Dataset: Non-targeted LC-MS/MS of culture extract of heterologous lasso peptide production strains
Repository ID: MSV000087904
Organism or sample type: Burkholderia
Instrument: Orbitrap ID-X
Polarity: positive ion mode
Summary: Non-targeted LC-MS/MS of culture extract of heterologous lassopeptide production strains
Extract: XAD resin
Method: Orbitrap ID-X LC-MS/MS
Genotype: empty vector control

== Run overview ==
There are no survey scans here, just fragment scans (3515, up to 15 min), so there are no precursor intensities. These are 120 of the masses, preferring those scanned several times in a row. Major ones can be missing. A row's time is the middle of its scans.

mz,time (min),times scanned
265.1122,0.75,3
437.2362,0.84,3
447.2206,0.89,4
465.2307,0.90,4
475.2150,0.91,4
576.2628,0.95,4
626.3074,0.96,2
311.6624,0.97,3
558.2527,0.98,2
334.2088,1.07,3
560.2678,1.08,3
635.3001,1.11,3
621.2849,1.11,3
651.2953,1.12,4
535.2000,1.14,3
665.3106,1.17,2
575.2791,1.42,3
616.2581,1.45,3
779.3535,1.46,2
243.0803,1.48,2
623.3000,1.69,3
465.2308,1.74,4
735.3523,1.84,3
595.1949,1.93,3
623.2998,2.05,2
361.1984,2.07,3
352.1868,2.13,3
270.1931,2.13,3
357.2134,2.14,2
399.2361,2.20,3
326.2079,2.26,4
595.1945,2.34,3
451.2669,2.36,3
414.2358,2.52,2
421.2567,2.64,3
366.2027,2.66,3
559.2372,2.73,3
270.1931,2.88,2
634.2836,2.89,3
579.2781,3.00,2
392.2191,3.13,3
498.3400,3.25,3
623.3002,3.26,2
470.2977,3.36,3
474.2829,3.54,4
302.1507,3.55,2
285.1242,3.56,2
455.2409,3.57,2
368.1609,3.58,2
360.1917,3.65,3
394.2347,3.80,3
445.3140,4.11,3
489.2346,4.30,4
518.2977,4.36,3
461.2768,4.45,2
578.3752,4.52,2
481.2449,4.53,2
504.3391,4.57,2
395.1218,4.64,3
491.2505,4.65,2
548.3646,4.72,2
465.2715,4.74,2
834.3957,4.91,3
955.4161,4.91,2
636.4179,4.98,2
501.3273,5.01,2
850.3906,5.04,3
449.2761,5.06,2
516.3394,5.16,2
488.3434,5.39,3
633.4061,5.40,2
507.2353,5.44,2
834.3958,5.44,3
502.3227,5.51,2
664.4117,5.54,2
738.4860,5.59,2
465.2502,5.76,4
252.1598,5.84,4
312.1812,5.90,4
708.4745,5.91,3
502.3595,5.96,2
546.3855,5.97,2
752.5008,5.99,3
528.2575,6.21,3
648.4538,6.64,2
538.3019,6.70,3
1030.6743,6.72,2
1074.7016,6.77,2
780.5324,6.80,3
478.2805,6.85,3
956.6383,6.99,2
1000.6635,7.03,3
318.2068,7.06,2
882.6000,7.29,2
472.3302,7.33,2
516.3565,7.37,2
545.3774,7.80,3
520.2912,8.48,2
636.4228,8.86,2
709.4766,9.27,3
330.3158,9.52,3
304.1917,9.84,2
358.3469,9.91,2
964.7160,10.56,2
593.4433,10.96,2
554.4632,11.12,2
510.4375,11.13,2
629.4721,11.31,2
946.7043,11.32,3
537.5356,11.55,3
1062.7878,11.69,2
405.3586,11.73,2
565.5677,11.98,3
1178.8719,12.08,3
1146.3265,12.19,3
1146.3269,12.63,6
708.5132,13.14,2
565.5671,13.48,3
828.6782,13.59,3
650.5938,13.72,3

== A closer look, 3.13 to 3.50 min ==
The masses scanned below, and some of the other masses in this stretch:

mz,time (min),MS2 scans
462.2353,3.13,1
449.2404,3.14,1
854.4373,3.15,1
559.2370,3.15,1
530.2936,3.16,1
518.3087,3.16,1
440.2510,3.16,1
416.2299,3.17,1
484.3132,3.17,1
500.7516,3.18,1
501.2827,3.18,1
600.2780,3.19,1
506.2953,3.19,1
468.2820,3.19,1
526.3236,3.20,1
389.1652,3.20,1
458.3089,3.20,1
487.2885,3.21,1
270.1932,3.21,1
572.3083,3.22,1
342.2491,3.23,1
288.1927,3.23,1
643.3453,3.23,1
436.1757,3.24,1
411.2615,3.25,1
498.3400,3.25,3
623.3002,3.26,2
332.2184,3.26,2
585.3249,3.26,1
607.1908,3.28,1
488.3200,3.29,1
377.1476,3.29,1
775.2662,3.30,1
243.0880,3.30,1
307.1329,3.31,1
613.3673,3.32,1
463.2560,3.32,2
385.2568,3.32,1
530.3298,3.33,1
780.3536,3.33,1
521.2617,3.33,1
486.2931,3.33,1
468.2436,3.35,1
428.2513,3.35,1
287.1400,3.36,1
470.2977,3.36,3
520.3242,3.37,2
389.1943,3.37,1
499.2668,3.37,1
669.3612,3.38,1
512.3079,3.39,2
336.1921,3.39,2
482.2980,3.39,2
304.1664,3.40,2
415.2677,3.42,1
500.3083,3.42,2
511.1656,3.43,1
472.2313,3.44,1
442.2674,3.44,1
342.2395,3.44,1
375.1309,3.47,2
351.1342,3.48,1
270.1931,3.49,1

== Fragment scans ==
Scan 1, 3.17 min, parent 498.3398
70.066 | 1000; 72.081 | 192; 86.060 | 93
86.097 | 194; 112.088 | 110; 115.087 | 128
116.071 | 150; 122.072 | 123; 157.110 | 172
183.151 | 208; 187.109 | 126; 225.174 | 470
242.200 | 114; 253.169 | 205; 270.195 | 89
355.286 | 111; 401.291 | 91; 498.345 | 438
Ion C23H44N7O5+, likely [M+H]+ of C23H43N7O5; structure open. Likely class: Polypeptides.
Peak formulas, by exact mass: 70.066: C4H8N+; 72.081: C4H10N+; 86.060: C4H8NO+; 86.097: C5H12N+; 112.088: C5H10N3+; 115.087: C5H11N2O+; 116.071: C5H10NO2+; 122.072: C6H8N3+; 498.345: precursor

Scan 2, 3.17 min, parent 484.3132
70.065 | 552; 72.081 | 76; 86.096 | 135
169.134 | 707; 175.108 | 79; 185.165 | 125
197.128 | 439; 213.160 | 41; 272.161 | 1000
Ion C23H42N5O6+, likely [M+H]+ of C23H41N5O6; structure open. Likely class: Polypeptides.
Peak formulas, by exact mass: 70.065: C4H8N+; 72.081: C4H10N+; 86.096: C5H12N+; 169.134: C9H17N2O+; 175.108: C7H15N2O3+; 185.165: C10H21N2O+; 197.128: C10H17N2O2+; 213.160: C11H21N2O2+; 272.161: C12H22N3O4+

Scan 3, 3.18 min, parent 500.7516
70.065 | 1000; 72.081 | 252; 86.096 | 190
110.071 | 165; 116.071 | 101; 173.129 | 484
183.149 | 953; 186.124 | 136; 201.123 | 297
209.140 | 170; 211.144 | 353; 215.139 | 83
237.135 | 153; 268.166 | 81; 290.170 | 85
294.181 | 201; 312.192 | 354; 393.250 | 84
Small ions: 173.129 C8H17N2O2+, 116.071 C5H10NO2+, 110.071 C5H8N3+, 86.096 C5H12N+, 72.081 C4H10N+, 70.065 C4H8N+. Formula: undetermined. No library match.

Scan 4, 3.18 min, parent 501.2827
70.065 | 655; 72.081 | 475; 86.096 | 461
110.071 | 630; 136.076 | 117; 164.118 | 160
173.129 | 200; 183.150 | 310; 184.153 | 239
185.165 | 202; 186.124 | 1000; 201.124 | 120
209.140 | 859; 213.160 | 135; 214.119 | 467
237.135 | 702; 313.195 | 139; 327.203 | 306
Tentative composition C25H37N6O5+.
Peak formulas, by exact mass: 70.065: C4H8N+; 72.081: C4H10N+; 86.096: C5H12N+; 110.071: C5H8N3+; 136.076: C8H10NO+; 164.118: C9H14N3+; 173.129: C8H17N2O2+; 183.150: C10H19N2O+; 185.165: C10H21N2O+; 186.124: C8H16N3O2+; 201.124: C9H17N2O3+; 209.140: C10H17N4O+; 213.160: C11H21N2O2+; 214.119: C9H16N3O3+; 237.135: C11H17N4O2+; 327.203: C15H27N4O4+

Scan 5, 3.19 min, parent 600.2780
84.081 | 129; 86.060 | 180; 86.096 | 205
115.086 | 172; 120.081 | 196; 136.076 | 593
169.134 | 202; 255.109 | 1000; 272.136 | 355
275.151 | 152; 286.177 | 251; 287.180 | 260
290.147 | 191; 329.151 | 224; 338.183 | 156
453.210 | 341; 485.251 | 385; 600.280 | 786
Ion C28H38N7O8+, likely [M+H]+ of C28H37N7O8; structure open.
Peak formulas, by exact mass: 84.081: C5H10N+; 86.060: C4H8NO+; 86.096: C5H12N+; 115.086: C5H11N2O+; 120.081: C8H10N+; 136.076: C8H10NO+; 169.134: C9H17N2O+; 255.109: C10H15N4O4+; 272.136: C10H18N5O4+; 275.151: C14H19N4O2+; 287.180: C22H23+; 290.147: C10H20N5O5+; 338.183: C15H24N5O4+; 453.210: C19H29N6O7+; 485.251: C24H33N6O5+; 600.280: precursor
Ranked candidates for C28H37N7O8 [M+H]+: 0.24 N=C(N)NCCCC(NC(=O)C(N)CC(=O)O)C(=O)NC(Cc1ccc(O)cc1)C(=O)NC(Cc1ccccc1)C(=O)O (in silico); 0.76 not listed

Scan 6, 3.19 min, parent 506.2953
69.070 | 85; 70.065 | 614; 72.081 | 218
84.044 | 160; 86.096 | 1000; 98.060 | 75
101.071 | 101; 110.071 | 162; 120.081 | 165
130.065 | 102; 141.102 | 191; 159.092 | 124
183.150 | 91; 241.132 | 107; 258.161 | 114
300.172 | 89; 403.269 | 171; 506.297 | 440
Comes out with scan 2, and the two masses fit one molecule, C23H41N5O6, as [M+H]+ there and [M+Na]+ here. From this scan alone: Small ions: 159.092 C10H11N2+, 141.102 C7H13N2O+, 130.065 C9H8N+, 120.081 C8H10N+, 110.071 C5H8N3+, 101.071 C4H9N2O+, 98.060 C5H8NO+, 86.096 C5H12N+, 84.044 C4H6NO+, 72.081 C4H10N+, 70.065 C4H8N+, 69.070 C5H9+. Formula: undetermined. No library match.

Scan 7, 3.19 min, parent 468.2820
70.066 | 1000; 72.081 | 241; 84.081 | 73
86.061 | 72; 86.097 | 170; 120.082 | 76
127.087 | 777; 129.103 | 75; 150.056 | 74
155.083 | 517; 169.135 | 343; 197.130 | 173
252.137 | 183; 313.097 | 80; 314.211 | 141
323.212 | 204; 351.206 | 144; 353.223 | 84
Ion C22H38N5O6+, likely [M+H]+ of C22H37N5O6; structure open. This scan alone may not settle the call.
Peak formulas, by exact mass: 70.066: C4H8N+; 72.081: C4H10N+; 84.081: C5H10N+; 86.061: C4H8NO+; 86.097: C5H12N+; 120.082: C8H10N+; 127.087: C6H11N2O+; 252.137: C15H16N4+•; 314.211: C20H28NO2+; 323.212: C21H27N2O+; 351.206: C20H25N5O+•

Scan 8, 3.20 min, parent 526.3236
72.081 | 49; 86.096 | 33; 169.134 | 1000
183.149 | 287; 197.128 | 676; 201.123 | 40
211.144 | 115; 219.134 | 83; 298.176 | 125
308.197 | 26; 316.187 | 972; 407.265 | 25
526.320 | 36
Ion C25H44N5O7+, likely [M+H]+ of C25H43N5O7; structure open. This scan alone may not settle the call.
Peak formulas, by exact mass: 72.081: C4H10N+; 169.134: C9H17N2O+; 183.149: C10H19N2O+; 197.128: C10H17N2O2+; 201.123: C9H17N2O3+; 211.144: C11H19N2O2+; 219.134: C9H19N2O4+; 298.176: C14H24N3O4+; 316.187: C14H26N3O5+; 526.320: precursor

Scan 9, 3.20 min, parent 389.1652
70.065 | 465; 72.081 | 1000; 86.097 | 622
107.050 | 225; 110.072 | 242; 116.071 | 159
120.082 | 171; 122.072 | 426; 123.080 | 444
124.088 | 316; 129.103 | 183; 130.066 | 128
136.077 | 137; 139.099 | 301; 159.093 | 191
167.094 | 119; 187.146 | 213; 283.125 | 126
Small ions: 86.097 C5H12N+, 72.081 C4H10N+, 70.065 C4H8N+. Formula: undetermined. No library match.

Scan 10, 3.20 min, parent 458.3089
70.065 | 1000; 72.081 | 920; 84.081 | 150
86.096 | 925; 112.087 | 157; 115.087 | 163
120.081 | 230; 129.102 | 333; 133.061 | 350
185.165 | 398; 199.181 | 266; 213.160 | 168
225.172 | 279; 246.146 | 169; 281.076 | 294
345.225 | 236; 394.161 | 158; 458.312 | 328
Small ions: 129.102 C6H13N2O+, 120.081 C8H10N+, 115.087 C5H11N2O+, 112.087 C5H10N3+, 86.096 C5H12N+, 84.081 C5H10N+, 72.081 C4H10N+, 70.065 C4H8N+. Formula: undetermined. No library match.

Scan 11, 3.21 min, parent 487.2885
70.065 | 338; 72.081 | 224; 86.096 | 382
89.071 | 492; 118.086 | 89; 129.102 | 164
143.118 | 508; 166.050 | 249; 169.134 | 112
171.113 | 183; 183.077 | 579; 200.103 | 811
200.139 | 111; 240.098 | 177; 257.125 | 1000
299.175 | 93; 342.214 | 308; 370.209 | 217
Ion C21H39N6O7+, likely [M+H]+ of C21H38N6O7; structure open.
Peak formulas, by exact mass: 70.065: C4H8N+; 72.081: C4H10N+; 86.096: C5H12N+; 89.071: C3H9N2O+; 118.086: C5H12NO2+; 129.102: C6H13N2O+; 143.118: C7H15N2O+; 166.050: C8H8NO3+; 169.134: C9H17N2O+; 171.113: C8H15N2O2+; 183.077: C8H11N2O3+; 200.103: C8H14N3O3+; 200.139: C9H18N3O2+; 240.098: C10H14N3O4+; 257.125: C10H17N4O4+; 299.175: C18H23N2O2+; 342.214: C15H28N5O4+; 370.209: C16H28N5O5+
Ranked candidates for C21H38N6O7 [M+H]+: 0.07 CCC(C)C(NC(=O)CNC(=O)C(CCC(N)=O)NC(=O)C(C)N)C(=O)NC(C(=O)O)C(C)C (in silico); 0.03 CC(C)CC(NC(=O)CNC(=O)C(CCC(N)=O)NC(=O)C(C)N)C(=O)NC(C(=O)O)C(C)C (in silico); 0.90 not listed

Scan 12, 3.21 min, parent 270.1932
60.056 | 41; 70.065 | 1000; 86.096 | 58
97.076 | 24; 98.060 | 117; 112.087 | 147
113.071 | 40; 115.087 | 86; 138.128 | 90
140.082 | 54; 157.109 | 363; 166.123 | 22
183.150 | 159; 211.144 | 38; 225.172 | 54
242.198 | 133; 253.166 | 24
Composition C12H24N5O2+; not identified further.
Peak formulas, by exact mass: 70.065: C4H8N+; 86.096: C5H12N+; 98.060: C5H8NO+; 112.087: C5H10N3+; 115.087: C5H11N2O+; 138.128: C9H16N+; 140.082: C6H10N3O+; 157.109: C6H13N4O+; 183.150: C10H19N2O+ (C2H5N3O lost); 225.172: C11H21N4O+ (CH3NO lost); 242.198: C11H24N5O+ (CO lost)

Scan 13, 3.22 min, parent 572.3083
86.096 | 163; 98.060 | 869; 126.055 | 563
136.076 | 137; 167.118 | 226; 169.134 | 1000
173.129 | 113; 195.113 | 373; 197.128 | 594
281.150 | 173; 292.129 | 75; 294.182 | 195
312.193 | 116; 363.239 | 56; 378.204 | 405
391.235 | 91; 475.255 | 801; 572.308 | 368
Ion C29H42N5O7+, likely [M+H]+ of C29H41N5O7; structure open.
Peak formulas, by exact mass: 86.096: C5H12N+; 98.060: C5H8NO+; 126.055: C6H8NO2+; 136.076: C8H10NO+; 167.118: C9H15N2O+; 169.134: C9H17N2O+; 173.129: C8H17N2O2+; 195.113: C10H15N2O2+; 197.128: C10H17N2O2+; 281.150: C14H21N2O4+; 292.129: C14H18N3O4+; 294.182: C15H24N3O3+; 312.193: C15H26N3O4+; 378.204: C19H28N3O5+; 391.235: C20H31N4O4+; 475.255: C24H35N4O6+ (C5H7NO lost); 572.308: precursor

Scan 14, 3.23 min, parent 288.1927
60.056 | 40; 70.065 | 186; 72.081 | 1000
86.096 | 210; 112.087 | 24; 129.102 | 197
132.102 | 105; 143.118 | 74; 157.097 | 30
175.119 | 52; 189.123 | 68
Ion C13H26N3O4+, likely [M+H]+ of C13H25N3O4; structure open.
Peak formulas, by exact mass: 70.065: C4H8N+; 72.081: C4H10N+; 86.096: C5H12N+; 129.102: C6H13N2O+; 132.102: C6H14NO2+; 143.118: C7H15N2O+; 189.123: C8H17N2O3+ (C5H9NO lost)
Ranked candidates for C13H25N3O4 [M+H]+: 0.36 Val-Gly-Ile, CCC(C)C(NC(=O)CNC(=O)C(N)C(C)C)C(=O)O; 0.09 Val-Gly-Leu, CC(C)CC(NC(=O)CNC(=O)C(N)C(C)C)C(=O)O; 0.55 not listed

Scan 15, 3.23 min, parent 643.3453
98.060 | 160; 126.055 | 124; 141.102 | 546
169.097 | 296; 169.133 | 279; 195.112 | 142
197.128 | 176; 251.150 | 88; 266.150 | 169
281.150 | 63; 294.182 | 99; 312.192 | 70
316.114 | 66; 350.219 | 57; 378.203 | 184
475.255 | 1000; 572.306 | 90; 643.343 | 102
Ion C32H47N6O8+, likely [M+H]+ of C32H46N6O8; structure open.
Peak formulas, by exact mass: 98.060: C5H8NO+; 126.055: C6H8NO2+; 141.102: C7H13N2O+; 169.097: C8H13N2O2+; 169.133: C9H17N2O+; 195.112: C10H15N2O2+; 197.128: C10H17N2O2+; 266.150: C13H20N3O3+; 281.150: C14H21N2O4+; 294.182: C15H24N3O3+; 312.192: C15H26N3O4+; 316.114: C12H18N3O7+; 350.219: C17H28N5O3+; 378.203: C19H28N3O5+; 475.255: C24H35N4O6+; 572.306: C29H42N5O7+ (C3H5NO lost); 643.343: precursor
Ranked candidates for C32H46N6O8 [M+H]+: 0.10 CC(N)C(=O)N1CCCC1C(=O)N1CCCC1C(=O)N1CCCC1C(=O)NC(C(=O)NC(Cc1ccc(O)cc1)C(=O)O)C(C)C (in silico); 0.90 not listed

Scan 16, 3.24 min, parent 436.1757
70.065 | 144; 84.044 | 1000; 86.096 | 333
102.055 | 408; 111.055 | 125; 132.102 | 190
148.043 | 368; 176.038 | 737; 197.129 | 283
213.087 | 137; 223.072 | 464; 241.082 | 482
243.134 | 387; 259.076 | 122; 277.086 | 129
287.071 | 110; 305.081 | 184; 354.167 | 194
Ion C17H30N3O8S+, likely [M+H]+ of C17H29N3O8S; structure open.
Peak formulas, by exact mass: 70.065: C4H8N+; 84.044: C4H6NO+; 86.096: C5H12N+; 102.055: C4H8NO2+; 111.055: C5H7N2O+; 132.102: C6H14NO2+; 148.043: C5H10NO2S+; 176.038: C6H10NO3S+; 197.129: C10H17N2O2+; 213.087: C9H13N2O4+; 223.072: C10H11N2O4+; 241.082: C10H13N2O5+; 243.134: C11H19N2O4+; 259.076: C10H15N2O4S+; 277.086: C10H17N2O5S+; 287.071: C11H15N2O5S+; 305.081: C11H17N2O6S+; 354.167: C16H24N3O6+

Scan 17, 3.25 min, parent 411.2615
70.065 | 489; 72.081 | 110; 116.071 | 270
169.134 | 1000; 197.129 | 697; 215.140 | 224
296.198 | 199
Ion C20H35N4O5+, likely [M+H]+ of C20H34N4O5; structure open. Likely class: Polypeptides.
Peak formulas, by exact mass: 70.065: C4H8N+; 72.081: C4H10N+; 116.071: C5H10NO2+; 169.134: C9H17N2O+; 197.129: C10H17N2O2+; 215.140: C10H19N2O3+; 296.198: C15H26N3O3+
Ranked candidates for C20H34N4O5 [M+H]+: 0.21 CC(C)C(N)C(=O)N1CCCC1C(=O)NC(C(=O)N1CCCC1C(=O)O)C(C)C (in silico); 0.04 Pro-Val-Val-Pro, CC(C)C(NC(=O)C1CCCN1)C(=O)NC(C(=O)N1CCCC1C(=O)O)C(C)C; 0.75 not listed

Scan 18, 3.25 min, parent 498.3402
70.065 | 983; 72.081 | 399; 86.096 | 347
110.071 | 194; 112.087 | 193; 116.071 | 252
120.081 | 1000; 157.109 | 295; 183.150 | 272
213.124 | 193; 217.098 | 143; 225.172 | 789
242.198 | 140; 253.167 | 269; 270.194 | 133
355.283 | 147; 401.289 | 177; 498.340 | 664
Ion C23H44N7O5+, likely [M+H]+ of C23H43N7O5; structure open.
Peak formulas, by exact mass: 70.065: C4H8N+; 72.081: C4H10N+; 86.096: C5H12N+; 110.071: C5H8N3+; 112.087: C5H10N3+; 116.071: C5H10NO2+; 120.081: C8H10N+; 157.109: C6H13N4O+; 183.150: C10H19N2O+; 213.124: C10H17N2O3+; 217.098: C12H13N2O2+; 225.172: C11H21N4O+; 242.198: C11H24N5O+; 253.167: C12H21N4O2+; 498.340: precursor

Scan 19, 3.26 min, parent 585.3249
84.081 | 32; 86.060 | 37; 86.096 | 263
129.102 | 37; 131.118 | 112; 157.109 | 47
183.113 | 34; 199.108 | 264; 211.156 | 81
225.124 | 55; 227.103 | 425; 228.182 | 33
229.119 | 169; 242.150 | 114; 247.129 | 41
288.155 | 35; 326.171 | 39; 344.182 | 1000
Ion C26H45N6O9+, likely [M+H]+ of C26H44N6O9; structure open.
Peak formulas, by exact mass: 86.096: C5H12N+; 131.118: C6H15N2O+; 157.109: C6H13N4O+; 199.108: C9H15N2O3+; 211.156: C10H19N4O+; 225.124: C11H17N2O3+; 227.103: C10H15N2O4+; 229.119: C10H17N2O4+; 242.150: C11H20N3O3+; 247.129: C10H19N2O5+; 344.182: C15H26N3O6+
Ranked candidates for C26H44N6O9 [M+H]+: 0.11 CC(C)CC(N)C(=O)NC(CCC(N)=O)C(=O)N1CCCC1C(=O)NC(CCC(=O)O)C(=O)NC(C(=O)O)C(C)C (in silico); 0.07 CCC(C)C(N)C(=O)NC(CCC(N)=O)C(=O)N1CCCC1C(=O)NC(CCC(=O)O)C(=O)NC(C(=O)O)C(C)C (in silico); 0.82 not listed

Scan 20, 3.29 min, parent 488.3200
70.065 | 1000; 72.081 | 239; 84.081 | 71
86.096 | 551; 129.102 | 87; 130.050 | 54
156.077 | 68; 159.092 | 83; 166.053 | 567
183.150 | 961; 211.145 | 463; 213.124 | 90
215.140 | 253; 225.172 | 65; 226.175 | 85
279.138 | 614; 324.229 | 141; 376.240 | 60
Small ions: 159.092 C10H11N2+, 156.077 C6H10N3O2+, 130.050 C5H8NO3+, 129.102 C6H13N2O+, 86.096 C5H12N+, 84.081 C5H10N+, 72.081 C4H10N+, 70.065 C4H8N+. Formula: undetermined. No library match.

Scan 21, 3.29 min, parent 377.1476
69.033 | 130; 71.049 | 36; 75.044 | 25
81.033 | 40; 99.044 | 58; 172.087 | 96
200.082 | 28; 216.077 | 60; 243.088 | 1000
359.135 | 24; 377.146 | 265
Neutral formula C17H20N4O6 ([M+H]+); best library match Riboflavin, SMILES c1(=O)nc(O)c2nc3cc(C)c(C)cc3n(CC(O)C(O)C(O)CO)c-2n1.
Peak formulas, by exact mass: 69.033: C4H5O+; 71.049: C4H7O+; 75.044: C3H7O2+; 81.033: C5H5O+; 99.044: C5H7O2+; 172.087: C10H10N3+; 200.082: C11H10N3O+; 216.077: C11H10N3O2+; 243.088: C12H11N4O2+ (piece *n1c2nc(=O)nc(O)c-2nc2cc(C)c(C)cc21); 359.135: C17H19N4O5+ (H2O lost); 377.146: precursor

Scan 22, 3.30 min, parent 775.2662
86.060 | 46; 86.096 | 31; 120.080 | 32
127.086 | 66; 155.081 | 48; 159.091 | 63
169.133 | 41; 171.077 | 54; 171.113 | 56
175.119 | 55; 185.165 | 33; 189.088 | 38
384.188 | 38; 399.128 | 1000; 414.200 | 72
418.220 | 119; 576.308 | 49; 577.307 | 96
Tentative composition C34H40N8NaO12+.
Peak formulas, by exact mass: 86.060: C4H8NO+; 127.086: C6H11N2O+; 155.081: C7H11N2O2+; 159.091: C10H11N2+; 169.133: C9H17N2O+; 171.077: C7H11N2O3+; 171.113: C8H15N2O2+; 175.119: C6H15N4O2+

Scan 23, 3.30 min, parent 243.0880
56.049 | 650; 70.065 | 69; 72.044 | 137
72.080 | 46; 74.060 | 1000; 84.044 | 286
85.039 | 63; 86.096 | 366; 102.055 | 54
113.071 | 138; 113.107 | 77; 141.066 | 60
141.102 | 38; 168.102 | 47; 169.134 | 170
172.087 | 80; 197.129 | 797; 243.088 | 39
Small ions: 172.087 C10H10N3+, 141.066 C6H9N2O2+, 113.107 C6H13N2+, 113.071 C5H9N2O+, 102.055 C4H8NO2+, 86.096 C5H12N+, 85.039 C3H5N2O+, 84.044 C4H6NO+, 74.060 C3H8NO+, 72.044 C3H6NO+, 70.065 C4H8N+, 56.049 C3H6N+. Formula: undetermined. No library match.

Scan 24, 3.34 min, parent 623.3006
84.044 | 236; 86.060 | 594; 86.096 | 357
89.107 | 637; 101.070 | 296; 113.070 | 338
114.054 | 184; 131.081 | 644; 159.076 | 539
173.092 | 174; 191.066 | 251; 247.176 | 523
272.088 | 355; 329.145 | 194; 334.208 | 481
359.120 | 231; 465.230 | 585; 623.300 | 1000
Ion C23H43N8O12+, likely [M+H]+ of C23H42N8O12; structure open.
Peak formulas, by exact mass: 84.044: C4H6NO+; 86.060: C4H8NO+; 86.096: C5H12N+; 89.107: C4H13N2+; 101.070: C4H9N2O+; 113.070: C5H9N2O+; 114.054: C5H8NO2+; 131.081: C5H11N2O2+; 159.076: C6H11N2O3+; 173.092: C7H13N2O3+; 191.066: C6H11N2O5+; 247.176: C10H23N4O3+; 272.088: C10H14N3O6+; 334.208: C13H28N5O5+; 465.230: C17H33N6O9+; 623.300: precursor

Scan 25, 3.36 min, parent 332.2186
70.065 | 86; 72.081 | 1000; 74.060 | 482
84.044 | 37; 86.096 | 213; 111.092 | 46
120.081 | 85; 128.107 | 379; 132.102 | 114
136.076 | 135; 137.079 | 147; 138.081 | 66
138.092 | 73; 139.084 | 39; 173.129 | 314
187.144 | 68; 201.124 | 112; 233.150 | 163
Ion C15H30N3O5+, likely [M+H]+ of C15H29N3O5; structure open.
Peak formulas, by exact mass: 70.065: C4H8N+; 72.081: C4H10N+; 74.060: C3H8NO+; 86.096: C5H12N+; 111.092: C6H11N2+; 120.081: C8H10N+; 128.107: C7H14NO+; 132.102: C6H14NO2+; 136.076: C8H10NO+; 138.092: C8H12NO+; 173.129: C8H17N2O2+; 187.144: C9H19N2O2+; 201.124: C9H17N2O3+; 233.150: C10H21N2O4+ (C5H9NO lost)
Ranked candidates for C15H29N3O5 [M+H]+: 0.16 Val-Thr-Leu, CC(C)CC(NC(=O)C(NC(=O)C(N)C(C)C)C(C)O)C(=O)O; 0.06 Val-Thr-Ile, CCC(C)C(NC(=O)C(NC(=O)C(N)C(C)C)C(C)O)C(=O)O; 0.78 not listed

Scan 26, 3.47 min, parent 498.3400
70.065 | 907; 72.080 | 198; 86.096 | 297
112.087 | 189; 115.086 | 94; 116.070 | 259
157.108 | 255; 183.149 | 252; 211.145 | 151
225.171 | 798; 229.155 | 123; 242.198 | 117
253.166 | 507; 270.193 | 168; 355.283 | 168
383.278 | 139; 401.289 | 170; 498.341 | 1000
Ion C23H44N7O5+, likely [M+H]+ of C23H43N7O5; structure open. Likely class: Polypeptides.
Peak formulas, by exact mass: 70.065: C4H8N+; 72.080: C4H10N+; 86.096: C5H12N+; 112.087: C5H10N3+; 115.086: C5H11N2O+; 116.070: C5H10NO2+; 157.108: C6H13N4O+; 183.149: C10H19N2O+; 211.145: C11H19N2O2+; 225.171: C11H21N4O+; 229.155: C11H21N2O3+; 242.198: C11H24N5O+; 253.166: C12H21N4O2+; 270.193: C12H24N5O2+; 498.341: precursor

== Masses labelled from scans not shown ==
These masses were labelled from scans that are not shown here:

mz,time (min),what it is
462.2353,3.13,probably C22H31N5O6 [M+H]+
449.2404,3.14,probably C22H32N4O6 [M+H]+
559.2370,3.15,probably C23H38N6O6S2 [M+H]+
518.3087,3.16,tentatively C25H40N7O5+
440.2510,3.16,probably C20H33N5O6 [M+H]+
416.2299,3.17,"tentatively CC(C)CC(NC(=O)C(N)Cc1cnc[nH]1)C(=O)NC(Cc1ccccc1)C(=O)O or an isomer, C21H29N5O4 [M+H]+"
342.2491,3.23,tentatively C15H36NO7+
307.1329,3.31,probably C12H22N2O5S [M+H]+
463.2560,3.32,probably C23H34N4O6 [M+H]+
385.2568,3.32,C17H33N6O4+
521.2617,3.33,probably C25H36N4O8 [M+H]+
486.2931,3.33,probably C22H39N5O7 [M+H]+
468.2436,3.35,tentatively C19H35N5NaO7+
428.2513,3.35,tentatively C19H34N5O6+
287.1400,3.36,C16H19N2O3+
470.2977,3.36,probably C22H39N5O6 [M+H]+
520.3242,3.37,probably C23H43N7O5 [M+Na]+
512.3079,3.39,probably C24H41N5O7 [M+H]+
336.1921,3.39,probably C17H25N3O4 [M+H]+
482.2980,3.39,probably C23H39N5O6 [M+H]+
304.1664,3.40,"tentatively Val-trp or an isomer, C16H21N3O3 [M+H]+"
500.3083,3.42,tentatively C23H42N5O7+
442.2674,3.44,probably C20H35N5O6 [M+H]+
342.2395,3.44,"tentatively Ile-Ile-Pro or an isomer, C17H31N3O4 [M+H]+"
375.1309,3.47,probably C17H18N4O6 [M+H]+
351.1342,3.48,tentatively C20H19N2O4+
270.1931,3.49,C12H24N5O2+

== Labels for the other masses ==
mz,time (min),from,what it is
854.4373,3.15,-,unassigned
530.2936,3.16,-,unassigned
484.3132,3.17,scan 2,probably C23H41N5O6 [M+H]+
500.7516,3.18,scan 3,unassigned
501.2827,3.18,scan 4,tentatively C25H37N6O5+
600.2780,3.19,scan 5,probably C28H37N7O8 [M+H]+
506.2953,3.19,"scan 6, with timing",probably [M+Na]+ of the molecule that gives 484.3132 (C23H41N5O6)
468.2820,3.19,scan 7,probably C22H37N5O6 [M+H]+
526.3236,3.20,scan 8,probably C25H43N5O7 [M+H]+
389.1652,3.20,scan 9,unassigned
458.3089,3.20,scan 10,unassigned
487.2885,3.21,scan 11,probably C21H38N6O7 [M+H]+
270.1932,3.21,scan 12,C12H24N5O2+
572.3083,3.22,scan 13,probably C29H41N5O7 [M+H]+
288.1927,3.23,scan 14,probably C13H25N3O4 [M+H]+
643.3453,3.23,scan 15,probably C32H46N6O8 [M+H]+
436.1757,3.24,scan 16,probably C17H29N3O8S [M+H]+
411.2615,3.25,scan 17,probably C20H34N4O5 [M+H]+
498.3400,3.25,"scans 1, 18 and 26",probably C23H43N7O5 [M+H]+
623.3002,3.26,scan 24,probably C23H42N8O12 [M+H]+
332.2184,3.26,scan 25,probably C15H29N3O5 [M+H]+
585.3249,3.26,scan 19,probably C26H44N6O9 [M+H]+
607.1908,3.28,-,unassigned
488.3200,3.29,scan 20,unassigned
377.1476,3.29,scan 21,"putatively Riboflavin, C17H20N4O6 [M+H]+"
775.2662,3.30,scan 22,tentatively C34H40N8NaO12+
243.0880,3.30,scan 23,unassigned
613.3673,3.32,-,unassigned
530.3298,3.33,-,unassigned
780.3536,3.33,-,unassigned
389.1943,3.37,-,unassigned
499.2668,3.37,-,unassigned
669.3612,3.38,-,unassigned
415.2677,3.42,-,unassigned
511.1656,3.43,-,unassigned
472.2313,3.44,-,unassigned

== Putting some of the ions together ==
- At 3.17 min, 2 masses probably come from one molecule, C23H41N5O6: 484.3132 [M+H]+ and 506.2953 [M+Na]+.